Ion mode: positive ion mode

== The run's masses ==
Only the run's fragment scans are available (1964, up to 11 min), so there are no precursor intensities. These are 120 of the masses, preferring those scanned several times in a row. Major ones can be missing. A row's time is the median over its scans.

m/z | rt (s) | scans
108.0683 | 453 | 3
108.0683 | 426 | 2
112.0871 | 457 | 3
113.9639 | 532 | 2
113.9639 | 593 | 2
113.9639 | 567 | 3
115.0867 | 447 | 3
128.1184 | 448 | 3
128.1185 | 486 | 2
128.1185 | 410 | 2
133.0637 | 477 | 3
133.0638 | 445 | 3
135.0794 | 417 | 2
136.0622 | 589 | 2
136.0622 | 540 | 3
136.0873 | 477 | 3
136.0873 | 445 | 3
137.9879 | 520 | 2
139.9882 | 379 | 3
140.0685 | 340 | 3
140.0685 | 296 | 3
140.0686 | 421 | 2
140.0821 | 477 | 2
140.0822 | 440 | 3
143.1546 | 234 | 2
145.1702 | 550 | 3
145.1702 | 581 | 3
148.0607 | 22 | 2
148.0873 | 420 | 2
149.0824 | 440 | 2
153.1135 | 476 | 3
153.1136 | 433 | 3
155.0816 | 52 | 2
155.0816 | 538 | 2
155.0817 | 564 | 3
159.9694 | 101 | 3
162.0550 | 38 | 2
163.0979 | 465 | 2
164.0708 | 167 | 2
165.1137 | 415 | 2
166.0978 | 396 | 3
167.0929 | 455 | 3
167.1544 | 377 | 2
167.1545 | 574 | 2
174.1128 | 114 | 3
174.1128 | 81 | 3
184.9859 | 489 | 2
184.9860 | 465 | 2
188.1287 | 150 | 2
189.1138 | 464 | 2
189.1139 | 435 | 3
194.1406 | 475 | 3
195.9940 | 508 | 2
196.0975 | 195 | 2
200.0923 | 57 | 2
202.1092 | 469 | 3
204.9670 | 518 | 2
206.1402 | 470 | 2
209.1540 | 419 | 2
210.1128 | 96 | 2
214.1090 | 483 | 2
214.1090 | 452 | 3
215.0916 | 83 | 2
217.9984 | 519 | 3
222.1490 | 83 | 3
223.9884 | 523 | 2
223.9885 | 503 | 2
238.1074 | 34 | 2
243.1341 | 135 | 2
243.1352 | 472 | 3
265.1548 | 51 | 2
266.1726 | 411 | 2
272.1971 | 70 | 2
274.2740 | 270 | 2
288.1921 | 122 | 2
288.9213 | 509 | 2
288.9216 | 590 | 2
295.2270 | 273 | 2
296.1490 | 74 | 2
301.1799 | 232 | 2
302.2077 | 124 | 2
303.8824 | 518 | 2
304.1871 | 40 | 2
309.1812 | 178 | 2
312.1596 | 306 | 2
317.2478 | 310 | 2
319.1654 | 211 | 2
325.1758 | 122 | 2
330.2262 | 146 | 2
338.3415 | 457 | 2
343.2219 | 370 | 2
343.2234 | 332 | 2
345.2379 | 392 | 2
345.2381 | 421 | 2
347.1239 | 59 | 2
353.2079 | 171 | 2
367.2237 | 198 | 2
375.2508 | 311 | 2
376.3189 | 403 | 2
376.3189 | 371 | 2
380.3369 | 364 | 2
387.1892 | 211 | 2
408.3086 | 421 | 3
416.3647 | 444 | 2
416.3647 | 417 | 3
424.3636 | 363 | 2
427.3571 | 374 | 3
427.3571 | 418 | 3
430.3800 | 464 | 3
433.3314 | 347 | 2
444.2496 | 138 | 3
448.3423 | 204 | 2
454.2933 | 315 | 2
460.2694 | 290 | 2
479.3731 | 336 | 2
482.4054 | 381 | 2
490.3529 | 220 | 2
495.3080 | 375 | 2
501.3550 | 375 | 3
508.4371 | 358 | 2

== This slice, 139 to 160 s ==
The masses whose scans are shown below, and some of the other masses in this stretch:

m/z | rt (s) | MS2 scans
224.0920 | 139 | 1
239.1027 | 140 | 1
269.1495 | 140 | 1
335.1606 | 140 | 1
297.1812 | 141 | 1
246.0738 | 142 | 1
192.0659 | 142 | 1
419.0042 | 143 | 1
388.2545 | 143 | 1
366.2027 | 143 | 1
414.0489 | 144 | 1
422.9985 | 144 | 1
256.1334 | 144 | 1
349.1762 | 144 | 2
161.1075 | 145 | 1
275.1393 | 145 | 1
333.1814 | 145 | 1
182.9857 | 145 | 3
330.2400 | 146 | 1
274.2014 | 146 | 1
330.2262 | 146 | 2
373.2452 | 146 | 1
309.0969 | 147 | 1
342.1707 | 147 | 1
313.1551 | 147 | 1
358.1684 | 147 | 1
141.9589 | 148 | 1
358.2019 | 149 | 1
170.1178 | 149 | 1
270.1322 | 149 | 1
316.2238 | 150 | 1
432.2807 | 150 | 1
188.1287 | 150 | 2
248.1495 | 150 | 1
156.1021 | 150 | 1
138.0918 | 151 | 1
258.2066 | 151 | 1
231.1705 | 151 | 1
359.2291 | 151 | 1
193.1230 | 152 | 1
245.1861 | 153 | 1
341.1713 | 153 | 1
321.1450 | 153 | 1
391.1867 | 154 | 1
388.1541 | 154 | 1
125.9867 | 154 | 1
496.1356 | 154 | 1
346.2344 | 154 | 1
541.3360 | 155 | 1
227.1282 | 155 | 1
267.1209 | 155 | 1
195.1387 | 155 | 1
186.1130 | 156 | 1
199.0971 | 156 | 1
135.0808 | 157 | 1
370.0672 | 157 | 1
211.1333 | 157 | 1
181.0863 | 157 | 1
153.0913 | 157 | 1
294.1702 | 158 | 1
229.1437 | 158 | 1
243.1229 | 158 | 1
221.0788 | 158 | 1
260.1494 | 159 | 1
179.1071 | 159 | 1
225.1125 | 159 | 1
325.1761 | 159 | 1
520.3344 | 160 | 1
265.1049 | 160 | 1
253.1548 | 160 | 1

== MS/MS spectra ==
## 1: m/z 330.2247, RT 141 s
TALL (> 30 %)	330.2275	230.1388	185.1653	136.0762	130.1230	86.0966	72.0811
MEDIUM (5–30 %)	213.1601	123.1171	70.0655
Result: Fragments with one fitting formula: 130.1230 C7H16NO+, 123.1171 C9H15+, 86.0966 C5H12N+, 72.0811 C4H10N+, 70.0655 C4H8N+.

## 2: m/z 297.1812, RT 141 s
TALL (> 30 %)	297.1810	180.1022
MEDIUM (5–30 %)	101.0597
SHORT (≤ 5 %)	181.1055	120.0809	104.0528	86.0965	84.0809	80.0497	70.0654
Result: Best ion formula, uncertain: C15H25N2O4+.
Assigned peaks: 297.1810 C15H25N2O4+ (precursor); 180.1022 C10H14NO2+ loss of C5H11NO2; 120.0809 C8H10N+ loss of C7H15NO4; 101.0597 C5H9O2+ loss of C10H16N2O2; 86.0965 C5H12N+; 84.0809 C5H10N+; 80.0497 C5H6N+; 70.0654 C4H8N+

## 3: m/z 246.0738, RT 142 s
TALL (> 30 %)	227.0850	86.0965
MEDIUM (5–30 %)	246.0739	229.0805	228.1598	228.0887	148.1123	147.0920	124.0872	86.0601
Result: The ion is C11H13NNaO4+. Another ion of the same compound would help confirm this. Some main peaks are unassigned, so the spectrum may be mixed.

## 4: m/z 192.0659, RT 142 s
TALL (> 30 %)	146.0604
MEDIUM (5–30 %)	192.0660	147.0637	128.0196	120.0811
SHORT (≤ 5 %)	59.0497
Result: Tentatively 5-hydroxyindole-3-acetic acid, O=C(O)Cc1c[nH]c2ccc(O)cc12 (C10H9NO3, [M+H]+).
Candidates for C10H9NO3 [M+H]+, with the chance of each: 0.56 5-hydroxyindole-3-acetic acid, O=C(O)Cc1c[nH]c2ccc(O)cc12; 0.07 (2-oxo-2,3-dihydro-1H-indol-3-yl)acetic acid, O=C(O)CC1C(O)=Nc2ccccc21; 0.37 something else
Assigned peaks: 192.0660 C10H10NO3+ (precursor); 146.0604 C9H8NO+ loss of CH2O2; 120.0811 C8H10N+ loss of C2O3

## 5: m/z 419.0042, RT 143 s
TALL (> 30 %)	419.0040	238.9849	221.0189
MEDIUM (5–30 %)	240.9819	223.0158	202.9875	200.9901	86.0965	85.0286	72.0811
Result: Fragments with one fitting formula: 86.0965 C5H12N+, 85.0286 C4H5O2+, 72.0811 C4H10N+.

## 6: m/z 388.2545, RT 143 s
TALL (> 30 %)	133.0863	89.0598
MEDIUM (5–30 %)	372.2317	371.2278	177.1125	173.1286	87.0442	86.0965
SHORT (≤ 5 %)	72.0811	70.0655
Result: [M+NH4]+ of C16H34O9, probably Octaethylene glycol, OCCOCCOCCOCCOCCOCCOCCOCCO.
Candidates for C16H34O9 [M+NH4]+, with the chance of each: 0.88 Octaethylene glycol, OCCOCCOCCOCCOCCOCCOCCOCCO; 0.12 something else
Assigned peaks: 371.2278 C16H35O9+ loss of NH3; 177.1125 C8H17O4+; 133.0863 C6H13O3+; 89.0598 C4H9O2+; 87.0442 C4H7O2+

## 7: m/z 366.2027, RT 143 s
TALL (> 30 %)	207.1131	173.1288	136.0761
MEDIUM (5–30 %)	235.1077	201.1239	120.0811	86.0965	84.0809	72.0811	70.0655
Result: Ion C18H28N3O5+, likely [M+H]+ of C18H27N3O5; structure open.
Candidates for C18H27N3O5 [M+H]+, with the chance of each: 0.05 Ala-Tyr-Leu, CC(C)CC(NC(=O)C(Cc1ccc(O)cc1)NC(=O)C(C)N)C(=O)O; 0.04 Ala-Tyr-Ile, CCC(C)C(NC(=O)C(Cc1ccc(O)cc1)NC(=O)C(C)N)C(=O)O; 0.04 Tyr-Ala-Leu, CC(C)CC(NC(=O)C(C)NC(=O)C(N)Cc1ccc(O)cc1)C(=O)O; 0.87 something else
Assigned peaks: 235.1077 C12H15N2O3+ loss of C6H13NO2; 207.1131 C11H15N2O2+ loss of C7H13NO3; 201.1239 C9H17N2O3+ loss of C9H11NO2; 173.1288 C8H17N2O2+ loss of C10H11NO3; 136.0761 C8H10NO+; 120.0811 C8H10N+; 86.0965 C5H12N+; 84.0809 C5H10N+; 72.0811 C4H10N+; 70.0655 C4H8N+

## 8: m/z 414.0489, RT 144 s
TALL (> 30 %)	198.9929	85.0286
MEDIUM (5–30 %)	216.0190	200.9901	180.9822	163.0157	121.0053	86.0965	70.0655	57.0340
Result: Likely Sucralose, OCC1OC(OC2(CCl)OC(CCl)C(O)C2O)C(O)C(O)C1Cl or a close isomer (C12H19Cl3O8, [M+NH4]+). Likely class: Organooxygen compounds.
Candidates for C12H19Cl3O8 [M+NH4]+, with the chance of each: 0.45 Sucralose, OCC1OC(OC2(CCl)OC(CCl)C(O)C2O)C(O)C(O)C1Cl; 0.08 OCC1OC(CCl)(OC2OC(CCl)C(Cl)C(O)C2O)C(O)C1O; 0.06 OC1C(CCl)OC(OC2(CCl)OC(CCl)C(O)C2O)C(O)C1O; 0.05 OCC1(OC2OC(CCl)C(Cl)C(O)C2O)OC(CCl)C(O)C1O; 0.36 something else
Assigned peaks: 216.0190 C6H12Cl2NO3+ loss of C6H11ClO5; 198.9929 C6H9Cl2O3+; 180.9822 C6H7Cl2O2+; 163.0157 C6H8ClO3+; 121.0053 C4H6ClO2+; 85.0286 C4H5O2+; 57.0340 C3H5O+

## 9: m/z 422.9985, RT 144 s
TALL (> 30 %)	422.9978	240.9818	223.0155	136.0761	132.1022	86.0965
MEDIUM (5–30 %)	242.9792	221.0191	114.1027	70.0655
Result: Fragments with one fitting formula: 136.0761 C8H10NO+, 132.1022 C6H14NO2+, 114.1027 C5H12N3+, 86.0965 C5H12N+, 70.0655 C4H8N+.

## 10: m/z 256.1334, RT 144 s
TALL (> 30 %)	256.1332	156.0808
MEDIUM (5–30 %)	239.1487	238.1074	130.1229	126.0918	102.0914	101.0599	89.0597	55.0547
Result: Ion C16H18NO2+, likely [M]+ of C16H18NO2; structure open. Likely class: Pyridines and derivatives.
Candidates for C16H18NO2 [M]+, with the chance of each: 0.20 O=C(O)CCCC[n+]1ccc(-c2ccccc2)cc1 (in silico); 0.80 something else
Assigned peaks: 256.1332 C16H18NO2+ (precursor); 156.0808 C11H10N+ loss of C5H8O2; 126.0918 C7H12NO+ loss of C9H6O; 102.0914 C5H12NO+ loss of C11H6O; 101.0599 C5H9O2+ loss of C11H9N; 55.0547 C4H7+

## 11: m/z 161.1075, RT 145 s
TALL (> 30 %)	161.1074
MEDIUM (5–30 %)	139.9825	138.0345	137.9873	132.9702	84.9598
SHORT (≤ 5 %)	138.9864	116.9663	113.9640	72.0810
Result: Best ion formula, uncertain: C10H13N2+. Possibly formed in the source.

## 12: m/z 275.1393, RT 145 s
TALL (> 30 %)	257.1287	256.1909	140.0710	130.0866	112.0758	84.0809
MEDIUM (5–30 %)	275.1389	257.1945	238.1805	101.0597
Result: Ion C15H19N2O3+, likely [M+H]+ of C15H18N2O3; structure open.
Candidates for C15H18N2O3 [M+H]+, with the chance of each: 0.10 O=C(O)CCCCNCC(=O)c1c[nH]c2ccccc12 (in silico); 0.90 something else
Assigned peaks: 275.1389 C15H19N2O3+ (precursor); 257.1287 C15H17N2O2+ loss of H2O; 140.0710 C7H10NO2+ loss of C8H9NO; 130.0866 C6H12NO2+ loss of C9H7NO; 112.0758 C6H10NO+ loss of C9H9NO2; 101.0597 C5H9O2+ loss of C10H10N2O; 84.0809 C5H10N+ loss of C10H9NO3

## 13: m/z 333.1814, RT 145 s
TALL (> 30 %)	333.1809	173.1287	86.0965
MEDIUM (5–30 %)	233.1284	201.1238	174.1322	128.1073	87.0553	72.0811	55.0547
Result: Ion C18H25N2O4+, likely [M+H]+ of C18H24N2O4; structure open. A better scan would help confirm this.
Assigned peaks: 333.1809 C18H25N2O4+ (precursor); 233.1284 C13H17N2O2+ loss of C5H8O2; 201.1238 C9H17N2O3+ loss of C9H8O; 173.1287 C8H17N2O2+ loss of C10H8O2; 128.1073 C7H14NO+; 87.0553 C3H7N2O+; 86.0965 C5H12N+; 72.0811 C4H10N+; 55.0547 C4H7+

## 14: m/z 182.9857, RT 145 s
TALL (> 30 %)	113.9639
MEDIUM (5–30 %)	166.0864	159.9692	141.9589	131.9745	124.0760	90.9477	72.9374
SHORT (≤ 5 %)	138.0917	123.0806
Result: Likely inorganic or metal-containing ion.

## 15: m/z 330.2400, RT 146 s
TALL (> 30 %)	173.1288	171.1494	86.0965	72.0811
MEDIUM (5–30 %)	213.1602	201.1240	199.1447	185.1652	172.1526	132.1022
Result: Ion C16H32N3O4+, likely [M+H]+ of C16H31N3O4; structure open.
Candidates for C16H31N3O4 [M+H]+, with the chance of each: 0.29 Val-Val-Leu, CC(C)CC(NC(=O)C(NC(=O)C(N)C(C)C)C(C)C)C(=O)O; 0.18 Val-Val-Ile, CCC(C)C(NC(=O)C(NC(=O)C(N)C(C)C)C(C)C)C(=O)O; 0.53 something else
Assigned peaks: 213.1602 C11H21N2O2+ loss of C5H11NO2; 201.1240 C9H17N2O3+ loss of C7H15NO; 199.1447 C10H19N2O2+ loss of C6H13NO2; 185.1652 C10H21N2O+ loss of C6H11NO3; 173.1288 C8H17N2O2+ loss of C8H15NO2; 171.1494 C9H19N2O+ loss of C7H13NO3; 132.1022 C6H14NO2+ loss of C10H18N2O2; 86.0965 C5H12N+; 72.0811 C4H10N+

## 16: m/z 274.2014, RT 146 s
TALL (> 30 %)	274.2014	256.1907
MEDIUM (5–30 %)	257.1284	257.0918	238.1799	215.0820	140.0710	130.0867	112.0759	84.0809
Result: Ion C14H28NO4+, likely [M+H]+ of C14H27NO4; structure open.
Assigned peaks: 274.2014 C14H28NO4+ (precursor); 256.1907 C14H26NO3+ loss of H2O; 238.1799 C14H24NO2+ loss of 2 H2O; 140.0710 C7H10NO2+; 130.0867 C6H12NO2+ loss of C8H16O2; 112.0759 C6H10NO+ loss of C8H18O3; 84.0809 C5H10N+ loss of C9H18O4

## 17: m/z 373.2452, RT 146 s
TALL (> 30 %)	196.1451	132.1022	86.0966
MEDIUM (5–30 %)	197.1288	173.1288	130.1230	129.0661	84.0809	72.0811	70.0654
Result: Ion C17H33N4O5+, likely [M+H]+ of C17H32N4O5; structure open.
Candidates for C17H32N4O5 [M+H]+, with the chance of each: 0.08 Gln-Ile-Leu, CCC(C)C(NC(=O)C(N)CCC(N)=O)C(=O)NC(CC(C)C)C(=O)O; 0.05 Gln-Leu-Ile, CCC(C)C(NC(=O)C(CC(C)C)NC(=O)C(N)CCC(N)=O)C(=O)O; 0.05 Gln-Leu-Leu, CC(C)CC(NC(=O)C(CC(C)C)NC(=O)C(N)CCC(N)=O)C(=O)O; 0.82 something else
Assigned peaks: 197.1288 C10H17N2O2+ loss of C7H16N2O3; 196.1451 C10H18N3O+ loss of C7H15NO4; 173.1288 C8H17N2O2+; 132.1022 C6H14NO2+; 130.1230 C7H16NO+; 129.0661 C5H9N2O2+; 86.0966 C5H12N+; 84.0809 C5H10N+; 72.0811 C4H10N+; 70.0654 C4H8N+

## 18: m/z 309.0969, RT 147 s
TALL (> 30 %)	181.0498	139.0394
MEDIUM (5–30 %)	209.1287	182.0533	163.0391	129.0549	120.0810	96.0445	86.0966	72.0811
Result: Best ion formula, uncertain: C15H17O7+.
Assigned peaks: 181.0498 C9H9O4+ loss of C6H8O3; 163.0391 C9H7O3+ loss of C6H10O4; 139.0394 C7H7O3+ loss of C8H10O4; 129.0549 C6H9O3+ loss of C9H8O4

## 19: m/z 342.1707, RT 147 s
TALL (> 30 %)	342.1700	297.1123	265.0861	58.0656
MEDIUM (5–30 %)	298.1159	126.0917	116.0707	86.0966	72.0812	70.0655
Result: The ion is C20H24NO4+. Likely class: Aporphines.
Assigned peaks: 342.1700 C20H24NO4+ (precursor); 297.1123 C18H17O4+ loss of C2H7N; 265.0861 C17H13O3+; 126.0917 C7H12NO+; 116.0707 C5H10NO2+; 86.0966 C5H12N+; 72.0812 C4H10N+; 70.0655 C4H8N+; 58.0656 C3H8N+

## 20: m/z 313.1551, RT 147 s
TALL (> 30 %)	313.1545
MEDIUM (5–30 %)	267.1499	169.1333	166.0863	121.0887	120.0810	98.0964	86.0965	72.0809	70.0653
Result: Likely Phe-Phe, NC(Cc1ccccc1)C(=O)NC(Cc1ccccc1)C(=O)O or a close isomer (C18H20N2O3, [M+H]+).
Candidates for C18H20N2O3 [M+H]+, with the chance of each: 0.46 Phe-Phe, NC(Cc1ccccc1)C(=O)NC(Cc1ccccc1)C(=O)O; 0.06 NC(Cc1ccccc1)C(=O)OC(=O)C(N)Cc1ccccc1; 0.48 something else
Assigned peaks: 313.1545 C18H21N2O3+ (precursor); 267.1499 C17H19N2O+ loss of CH2O2; 166.0863 C9H12NO2+ loss of C9H9NO; 121.0887 C8H11N+•; 120.0810 C8H10N+ loss of C10H11NO3; 98.0964 C6H12N+; 86.0965 C5H12N+; 72.0809 C4H10N+; 70.0653 C4H8N+

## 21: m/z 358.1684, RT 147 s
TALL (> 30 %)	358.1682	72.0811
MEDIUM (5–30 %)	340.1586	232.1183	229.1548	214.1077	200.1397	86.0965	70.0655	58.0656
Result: Precursor ion composition C17H28NO5S+; no structure assigned.
Assigned peaks: 358.1682 C17H28NO5S+ (precursor); 340.1586 C17H26NO4S+ loss of H2O; 232.1183 C10H18NO5+ loss of C7H10S; 214.1077 C10H16NO4+ loss of C7H12OS; 86.0965 C5H12N+; 72.0811 C4H10N+; 70.0655 C4H8N+; 58.0656 C3H8N+

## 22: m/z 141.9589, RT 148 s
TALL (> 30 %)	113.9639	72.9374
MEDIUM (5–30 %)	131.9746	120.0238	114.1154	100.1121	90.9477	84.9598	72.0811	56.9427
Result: Likely inorganic or metal-containing ion.

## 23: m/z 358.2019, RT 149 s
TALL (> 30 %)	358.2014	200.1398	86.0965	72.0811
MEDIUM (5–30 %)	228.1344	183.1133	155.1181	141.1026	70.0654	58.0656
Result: Fragments with one fitting formula: 155.1181 C8H15N2O+, 141.1026 C7H13N2O+, 86.0965 C5H12N+, 72.0811 C4H10N+, 70.0654 C4H8N+, 58.0656 C3H8N+.

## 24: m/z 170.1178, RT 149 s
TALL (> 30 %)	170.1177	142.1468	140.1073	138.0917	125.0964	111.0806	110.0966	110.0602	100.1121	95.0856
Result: Ion C9H16NO2+, likely [M+H]+ of C9H15NO2; structure open.
Assigned peaks: 170.1177 C9H16NO2+ (precursor); 140.1073 C8H14NO+ loss of CH2O; 138.0917 C8H12NO+ loss of CH4O; 125.0964 C8H13O+ loss of CH3NO; 111.0806 C7H11O+ loss of C2H5NO; 110.0966 C7H12N+ loss of C2H4O2; 110.0602 C6H8NO+ loss of C3H8O; 100.1121 C6H14N+ loss of C3H2O2; 95.0856 C7H11+ loss of C2H5NO2

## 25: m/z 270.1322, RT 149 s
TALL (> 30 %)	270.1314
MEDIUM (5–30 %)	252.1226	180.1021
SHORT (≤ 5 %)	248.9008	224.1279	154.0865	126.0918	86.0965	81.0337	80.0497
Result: Tentatively CCOC(=O)CCNC(=O)C(O)C(C)(C)CO (C11H21NO5, [M+Na]+). Another ion of the same compound would help confirm this.
Assigned peaks: 270.1314 C11H21NNaO5+ (precursor); 180.1021 C10H14NO2+; 154.0865 C8H12NO2+; 126.0918 C7H12NO+ loss of C4H9NaO4; 86.0965 C5H12N+ loss of C6H9NaO5; 81.0337 C5H5O+; 80.0497 C5H6N+

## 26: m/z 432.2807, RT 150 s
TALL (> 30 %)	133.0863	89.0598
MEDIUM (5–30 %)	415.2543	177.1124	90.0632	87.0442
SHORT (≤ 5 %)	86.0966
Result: [M+NH4]+ of C18H38O10, probably Nonaethylene glycol, OCCOCCOCCOCCOCCOCCOCCOCCOCCO. Likely class: Organooxygen compounds.
Candidates for C18H38O10 [M+NH4]+, with the chance of each: 0.87 Nonaethylene glycol, OCCOCCOCCOCCOCCOCCOCCOCCOCCO; 0.13 something else
Assigned peaks: 415.2543 C18H39O10+ loss of NH3; 177.1124 C8H17O4+; 133.0863 C6H13O3+; 89.0598 C4H9O2+; 87.0442 C4H7O2+

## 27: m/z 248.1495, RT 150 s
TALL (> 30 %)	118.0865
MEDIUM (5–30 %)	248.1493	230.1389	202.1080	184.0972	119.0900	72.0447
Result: Appears at about the same time as scan 25, and together they fit one molecule, C11H21NO5, as [M+Na]+ there and [M+H]+ here. [M+H]+ of C11H21NO5, probably CCOC(=O)CCNC(=O)C(O)C(C)(C)CO.
Candidates for C11H21NO5 [M+H]+, with the chance of each: 0.74 CCOC(=O)CCNC(=O)C(O)C(C)(C)CO; 0.26 something else
Assigned peaks: 248.1493 C11H22NO5+ (precursor); 230.1389 C11H20NO4+ loss of H2O; 202.1080 C9H16NO4+ loss of C2H6O; 184.0972 C9H14NO3+; 118.0865 C5H12NO2+ loss of C6H10O3; 72.0447 C3H6NO+ loss of C8H16O4

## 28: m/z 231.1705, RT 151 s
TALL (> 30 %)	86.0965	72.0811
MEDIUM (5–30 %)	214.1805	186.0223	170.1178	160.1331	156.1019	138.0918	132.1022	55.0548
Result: Ion C11H23N2O3+, likely [M+H]+ of C11H22N2O3; structure open. Likely class: Carboxylic acids and derivatives.
Candidates for C11H22N2O3 [M+H]+, with the chance of each: 0.17 Valylleucine, CC(C)CC(NC(=O)C(N)C(C)C)C(=O)O; 0.11 ValylIsoleucine, CCC(C)C(NC(=O)C(N)C(C)C)C(=O)O; 0.72 something else
Assigned peaks: 170.1178 C9H16NO2+ loss of C2H7NO; 160.1331 C8H18NO2+ loss of C3H5NO; 156.1019 C8H14NO2+ loss of C3H9NO; 138.0918 C8H12NO+; 132.1022 C6H14NO2+ loss of C5H9NO; 86.0965 C5H12N+ loss of C6H11NO3; 72.0811 C4H10N+ loss of C7H13NO3; 55.0548 C4H7+ loss of C7H16N2O3

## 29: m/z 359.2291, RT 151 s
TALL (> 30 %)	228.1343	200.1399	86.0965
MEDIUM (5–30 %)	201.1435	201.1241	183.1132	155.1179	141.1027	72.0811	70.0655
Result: Tentatively Asn-Leu-Ile, CCC(C)C(NC(=O)C(CC(C)C)NC(=O)C(N)CC(N)=O)C(=O)O or a related isomer (C16H30N4O5, [M+H]+).
Assigned peaks: 228.1343 C10H18N3O3+ loss of C6H13NO2; 201.1241 C9H17N2O3+ loss of C7H14N2O2; 200.1399 C9H18N3O2+ loss of C7H13NO3; 183.1132 C9H15N2O2+ loss of C7H16N2O3; 155.1179 C8H15N2O+; 141.1027 C7H13N2O+; 86.0965 C5H12N+; 72.0811 C4H10N+; 70.0655 C4H8N+

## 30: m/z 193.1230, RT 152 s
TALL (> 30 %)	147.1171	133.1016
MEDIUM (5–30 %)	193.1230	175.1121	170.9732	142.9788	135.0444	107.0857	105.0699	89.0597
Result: Ion C12H17O2+, likely [M+H]+ of C12H16O2; structure open.
Assigned peaks: 193.1230 C12H17O2+ (precursor); 175.1121 C12H15O+ loss of H2O; 147.1171 C11H15+ loss of CH2O2; 135.0444 C8H7O2+ loss of C4H10; 133.1016 C10H13+ loss of C2H4O2; 107.0857 C8H11+ loss of C4H6O2; 105.0699 C8H9+ loss of C4H8O2

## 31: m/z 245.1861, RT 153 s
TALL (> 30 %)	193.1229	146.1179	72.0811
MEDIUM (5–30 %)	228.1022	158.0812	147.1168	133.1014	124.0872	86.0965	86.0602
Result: Ion C12H25N2O3+, likely [M+H]+ of C12H24N2O3; structure open. Likely class: Carboxylic acids and derivatives.
Candidates for C12H24N2O3 [M+H]+, with the chance of each: 0.17 COC(=O)C(CC(C)C)NC(=O)C(N)C(C)C; 0.83 something else
Assigned peaks: 158.0812 C7H12NO3+ loss of C5H13N; 147.1168 C11H15+; 146.1179 C7H16NO2+ loss of C5H9NO; 133.1014 C10H13+; 86.0965 C5H12N+ loss of C7H13NO3; 86.0602 C4H8NO+ loss of C8H17NO2; 72.0811 C4H10N+ loss of C8H15NO3

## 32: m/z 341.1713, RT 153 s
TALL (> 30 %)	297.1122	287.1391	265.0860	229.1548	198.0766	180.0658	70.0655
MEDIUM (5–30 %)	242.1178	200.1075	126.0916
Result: The ion is C16H25N2O6+. A better scan would help confirm this.
Assigned peaks: 287.1391 C16H19N2O3+ loss of 3 H2O; 242.1178 C15H16NO2+; 229.1548 C11H21N2O3+ loss of C5H4O3; 200.1075 C13H14NO+; 198.0766 C9H12NO4+ loss of C7H13NO2; 180.0658 C9H10NO3+ loss of C7H15NO3; 126.0916 C7H12NO+; 70.0655 C4H8N+

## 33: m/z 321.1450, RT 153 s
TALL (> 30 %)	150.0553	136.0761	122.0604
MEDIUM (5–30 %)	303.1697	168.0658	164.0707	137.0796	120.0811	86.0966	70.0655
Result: Best ion formula, uncertain: C16H21N2O5+.
Candidates for C16H20N2O5 [M+H]+, with the chance of each: 0.07 CC1=C(O)C(=CO)C(CO)=CN1Cc1cnc(C)c(O)c1CO; 0.04 Cc1ncc(Cc2nc(C)c(O)c(CO)c2CO)c(CO)c1O; 0.04 Cc1ncc(CO)c(Cc2nc(C)c(O)c(CO)c2CO)c1O; 0.03 CC1=C(O)C(=CO)C(CO)=CN1Cc1c(CO)cnc(C)c1O; 0.82 something else
Assigned peaks: 168.0658 C8H10NO3+ loss of C8H11NO2; 164.0707 C9H10NO2+ loss of C7H11NO3; 150.0553 C8H8NO2+ loss of C8H13NO3; 136.0761 C8H10NO+ loss of C8H11NO4; 122.0604 C7H8NO+ loss of C9H13NO4; 120.0811 C8H10N+; 86.0966 C5H12N+; 70.0655 C4H8N+

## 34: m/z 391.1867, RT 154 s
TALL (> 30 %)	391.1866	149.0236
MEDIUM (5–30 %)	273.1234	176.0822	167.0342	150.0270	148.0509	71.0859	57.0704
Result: Best ion formula, uncertain: C20H27N2O6+. The call may need more than this one scan.
Assigned peaks: 391.1866 C20H27N2O6+ (precursor); 273.1234 C15H17N2O3+ loss of C5H10O3; 167.0342 C8H7O4+; 149.0236 C8H5O3+; 71.0859 C5H11+; 57.0704 C4H9+

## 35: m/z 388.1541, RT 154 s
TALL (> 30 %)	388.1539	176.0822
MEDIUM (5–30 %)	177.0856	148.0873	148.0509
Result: Tentatively 4'-hydroxytrazodone, O=c1n(CCCN2CCN(c3ccc(O)c(Cl)c3)CC2)nc2ccccn12 (C19H22ClN5O2, [M+H]+). Likely class: Diazinanes.
Candidates for C19H22ClN5O2 [M+H]+, with the chance of each: 0.63 4'-hydroxytrazodone, O=c1n(CCCN2CCN(c3ccc(O)c(Cl)c3)CC2)nc2ccccn12; 0.04 O=c1n(CCC[N+]2([O-])CCN(c3cccc(Cl)c3)CC2)nc2ccccn12; 0.33 something else
Assigned peaks: 388.1539 C19H23ClN5O2+ (precursor); 176.0822 C9H10N3O+; 148.0873 C8H10N3+; 148.0509 C7H6N3O+

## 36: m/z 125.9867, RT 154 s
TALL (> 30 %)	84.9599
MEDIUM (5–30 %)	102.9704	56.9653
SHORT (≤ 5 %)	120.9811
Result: Likely calcium adduct ion: CaC3H4NO2+.

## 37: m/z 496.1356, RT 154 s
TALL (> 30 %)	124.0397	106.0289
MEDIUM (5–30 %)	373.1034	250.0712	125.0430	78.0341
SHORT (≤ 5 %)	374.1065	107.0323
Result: Ion C24H22N3O9+, likely [M+H]+ of C24H21N3O9; structure open.
Candidates for C24H21N3O9 [M+H]+, with the chance of each: 0.17 O=C(OC1C(O)C(O)C(O)C(OC(=O)c2cccnc2)C1OC(=O)c1cccnc1)c1cccnc1; 0.17 O=C(OC1C(O)C(O)C(OC(=O)c2cccnc2)C(OC(=O)c2cccnc2)C1O)c1cccnc1; 0.16 O=C(OCC1OC(OC(=O)c2cccnc2)C(O)C(OC(=O)c2cccnc2)C1O)c1cccnc1; 0.50 something else
Assigned peaks: 373.1034 C18H17N2O7+ loss of C6H5NO2; 250.0712 C12H12NO5+; 124.0397 C6H6NO2+; 106.0289 C6H4NO+; 78.0341 C5H4N+

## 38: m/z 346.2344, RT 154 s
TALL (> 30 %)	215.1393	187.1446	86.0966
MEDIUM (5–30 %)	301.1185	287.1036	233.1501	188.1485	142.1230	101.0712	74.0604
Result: Ion C16H32N3O5+, likely [M+H]+ of C16H31N3O5; structure open. Likely class: Polypeptides.
Candidates for C16H31N3O5 [M+H]+, with the chance of each: 0.13 Thr-Ile-Ile, CCC(C)C(NC(=O)C(NC(=O)C(N)C(C)O)C(C)CC)C(=O)O; 0.07 Thr-Ile-Leu, CCC(C)C(NC(=O)C(N)C(C)O)C(=O)NC(CC(C)C)C(=O)O; 0.05 Thr-Leu-Ile, CCC(C)C(NC(=O)C(CC(C)C)NC(=O)C(N)C(C)O)C(=O)O; 0.75 something else
Assigned peaks: 233.1501 C10H21N2O4+ loss of C6H11NO; 215.1393 C10H19N2O3+ loss of C6H13NO2; 187.1446 C9H19N2O2+ loss of C7H13NO3; 142.1230 C8H16NO+; 101.0712 C4H9N2O+; 86.0966 C5H12N+; 74.0604 C3H8NO+

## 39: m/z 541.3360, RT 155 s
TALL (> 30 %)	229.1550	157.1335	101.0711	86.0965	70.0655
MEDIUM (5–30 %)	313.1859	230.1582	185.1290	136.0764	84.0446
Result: Ion C25H45N6O7+, likely [M+H]+ of C25H44N6O7; structure open.
Assigned peaks: 229.1550 C11H21N2O3+; 185.1290 C9H17N2O2+; 157.1335 C8H17N2O+; 136.0764 C8H10NO+; 101.0711 C4H9N2O+; 86.0965 C5H12N+; 84.0446 C4H6NO+; 70.0655 C4H8N+

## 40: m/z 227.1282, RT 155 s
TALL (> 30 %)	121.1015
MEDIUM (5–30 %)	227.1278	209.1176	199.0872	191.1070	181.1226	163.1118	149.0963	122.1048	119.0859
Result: The ion is C12H19O4+.
Assigned peaks: 227.1278 C12H19O4+ (precursor); 209.1176 C12H17O3+ loss of H2O; 191.1070 C12H15O2+ loss of 2 H2O; 181.1226 C11H17O2+ loss of CH2O2; 163.1118 C11H15O+ loss of CH2O2 + H2O; 149.0963 C10H13O+ loss of C2H6O3; 121.1015 C9H13+ loss of C3H6O4; 119.0859 C9H11+ loss of C3H8O4

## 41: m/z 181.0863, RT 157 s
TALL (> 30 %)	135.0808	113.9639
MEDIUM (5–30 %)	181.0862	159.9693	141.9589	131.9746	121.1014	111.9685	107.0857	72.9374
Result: Best ion formula, uncertain: C10H13O3+. Some main peaks are unassigned, so the spectrum may be mixed.

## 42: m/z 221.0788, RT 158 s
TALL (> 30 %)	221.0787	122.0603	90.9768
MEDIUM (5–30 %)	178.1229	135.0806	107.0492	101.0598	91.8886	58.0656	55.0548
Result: Best ion formula, uncertain: C10H14NaO4+. Another ion of the same compound would help confirm this. Some main peaks are unassigned, so the spectrum may be mixed.

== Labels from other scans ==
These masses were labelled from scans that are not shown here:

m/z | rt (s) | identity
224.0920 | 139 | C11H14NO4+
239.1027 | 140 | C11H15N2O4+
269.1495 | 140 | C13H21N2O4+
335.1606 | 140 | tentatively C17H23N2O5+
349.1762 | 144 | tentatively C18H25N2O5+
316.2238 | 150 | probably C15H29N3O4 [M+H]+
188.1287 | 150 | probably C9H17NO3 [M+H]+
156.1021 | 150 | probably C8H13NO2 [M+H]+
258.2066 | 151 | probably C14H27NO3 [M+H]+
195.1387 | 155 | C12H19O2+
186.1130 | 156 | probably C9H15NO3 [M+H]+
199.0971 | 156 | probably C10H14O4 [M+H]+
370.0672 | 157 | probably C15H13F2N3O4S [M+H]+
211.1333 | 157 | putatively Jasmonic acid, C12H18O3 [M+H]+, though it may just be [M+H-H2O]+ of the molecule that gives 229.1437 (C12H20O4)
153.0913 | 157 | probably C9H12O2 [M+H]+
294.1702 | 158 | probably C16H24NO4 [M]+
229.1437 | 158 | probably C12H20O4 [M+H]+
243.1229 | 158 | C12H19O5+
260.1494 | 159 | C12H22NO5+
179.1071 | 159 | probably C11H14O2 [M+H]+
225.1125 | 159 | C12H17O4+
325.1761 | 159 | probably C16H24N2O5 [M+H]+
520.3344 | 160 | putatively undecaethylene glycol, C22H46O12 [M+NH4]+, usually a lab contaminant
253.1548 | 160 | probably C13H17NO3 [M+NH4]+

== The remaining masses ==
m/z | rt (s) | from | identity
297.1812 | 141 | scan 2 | tentatively C15H25N2O4+
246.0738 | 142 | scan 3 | probably C11H13NNaO4+ (the spectrum may be mixed)
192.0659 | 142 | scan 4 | tentatively 5-hydroxyindole-3-acetic acid, C10H9NO3 [M+H]+
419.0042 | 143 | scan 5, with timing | probably [M+Na]+ of the molecule that gives 414.0489 (likely Sucralose or an isomer)
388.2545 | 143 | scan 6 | likely Octaethylene glycol, C16H34O9 [M+NH4]+, usually a lab contaminant
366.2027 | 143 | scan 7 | probably C18H27N3O5 [M+H]+
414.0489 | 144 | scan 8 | likely Sucralose or an isomer, C12H19Cl3O8 [M+NH4]+
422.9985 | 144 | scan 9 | not assigned
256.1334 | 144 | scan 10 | probably C16H18NO2 [M]+
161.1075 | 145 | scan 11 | tentatively C10H13N2+
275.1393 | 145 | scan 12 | probably C15H18N2O3 [M+H]+
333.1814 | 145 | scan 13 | probably C18H24N2O4 [M+H]+
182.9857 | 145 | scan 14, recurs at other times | probably an inorganic or metal-containing ion (perhaps background, or a peak's tail)
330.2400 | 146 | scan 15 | probably C16H31N3O4 [M+H]+
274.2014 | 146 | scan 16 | probably C14H27NO4 [M+H]+
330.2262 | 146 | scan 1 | not assigned
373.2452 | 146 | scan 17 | probably C17H32N4O5 [M+H]+
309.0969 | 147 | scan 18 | tentatively C15H17O7+
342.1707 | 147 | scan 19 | C20H24NO4+
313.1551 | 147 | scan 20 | likely Phe-Phe or an isomer, C18H20N2O3 [M+H]+
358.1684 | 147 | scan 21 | C17H28NO5S+
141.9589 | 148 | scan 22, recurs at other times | probably an inorganic or metal-containing ion (perhaps background, or a peak's tail)
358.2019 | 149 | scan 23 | not assigned
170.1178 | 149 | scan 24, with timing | probably [M+H-H2O]+ of the molecule that gives 188.1287 (C9H17NO3)
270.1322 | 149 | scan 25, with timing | probably [M+Na]+ of the molecule that gives 248.1495 (likely CCOC(=O)CCNC(=O)C(O)C(C)(C)CO)
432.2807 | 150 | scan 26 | likely Nonaethylene glycol, C18H38O10 [M+NH4]+, usually a lab contaminant
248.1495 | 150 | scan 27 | likely CCOC(=O)CCNC(=O)C(O)C(C)(C)CO, C11H21NO5 [M+H]+
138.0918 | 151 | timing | probably [M+H-H2O]+ of the molecule that gives 156.1021 (C8H13NO2)
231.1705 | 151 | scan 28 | probably C11H22N2O3 [M+H]+
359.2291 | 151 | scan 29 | tentatively Asn-Leu-Ile or an isomer, C16H30N4O5 [M+H]+
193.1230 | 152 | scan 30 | probably C12H16O2 [M+H]+
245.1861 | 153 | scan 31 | probably C12H24N2O3 [M+H]+
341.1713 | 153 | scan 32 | probably C16H25N2O6+
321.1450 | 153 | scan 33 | tentatively C16H21N2O5+
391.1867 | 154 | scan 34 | tentatively C20H27N2O6+
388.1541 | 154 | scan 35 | tentatively 4'-hydroxytrazodone, C19H22ClN5O2 [M+H]+
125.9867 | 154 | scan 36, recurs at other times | probably a calcium adduct ion (perhaps background, or a peak's tail)
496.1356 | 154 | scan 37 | probably C24H21N3O9 [M+H]+
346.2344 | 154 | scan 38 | probably C16H31N3O5 [M+H]+
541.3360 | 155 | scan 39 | probably C25H44N6O7 [M+H]+
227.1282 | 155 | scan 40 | C12H19O4+
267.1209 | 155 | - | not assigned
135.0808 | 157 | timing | probably [M+H-H2O]+ of the molecule that gives 153.0913 (C9H12O2)
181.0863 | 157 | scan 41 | tentatively C10H13O3+ (the spectrum may be mixed)
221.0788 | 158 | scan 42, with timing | probably [M+Na]+ of the molecule that gives 199.0971 (C10H14O4)
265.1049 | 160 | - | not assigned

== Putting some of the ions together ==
- At 144 s, 2 masses probably come from one molecule, likely Sucralose or an isomer (C12H19Cl3O8): 414.0489 [M+NH4]+ and 419.0042 [M+Na]+.
- At 150 s, 2 masses probably come from one molecule, C9H17NO3: 188.1287 [M+H]+ and 170.1178 [M+H-H2O]+.
- At 150 s, 2 masses probably come from one molecule, likely CCOC(=O)CCNC(=O)C(O)C(C)(C)CO (C11H21NO5): 248.1495 [M+H]+ and 270.1322 [M+Na]+.
- At 150 s, 2 masses probably come from one molecule, C8H13NO2: 156.1021 [M+H]+ and 138.0918 [M+H-H2O]+.
- At 156 s, 2 masses probably come from one molecule, C10H14O4: 199.0971 [M+H]+ and 221.0788 [M+Na]+.
- At 157 s, 2 masses probably come from one molecule, C9H12O2: 153.0913 [M+H]+ and 135.0808 [M+H-H2O]+.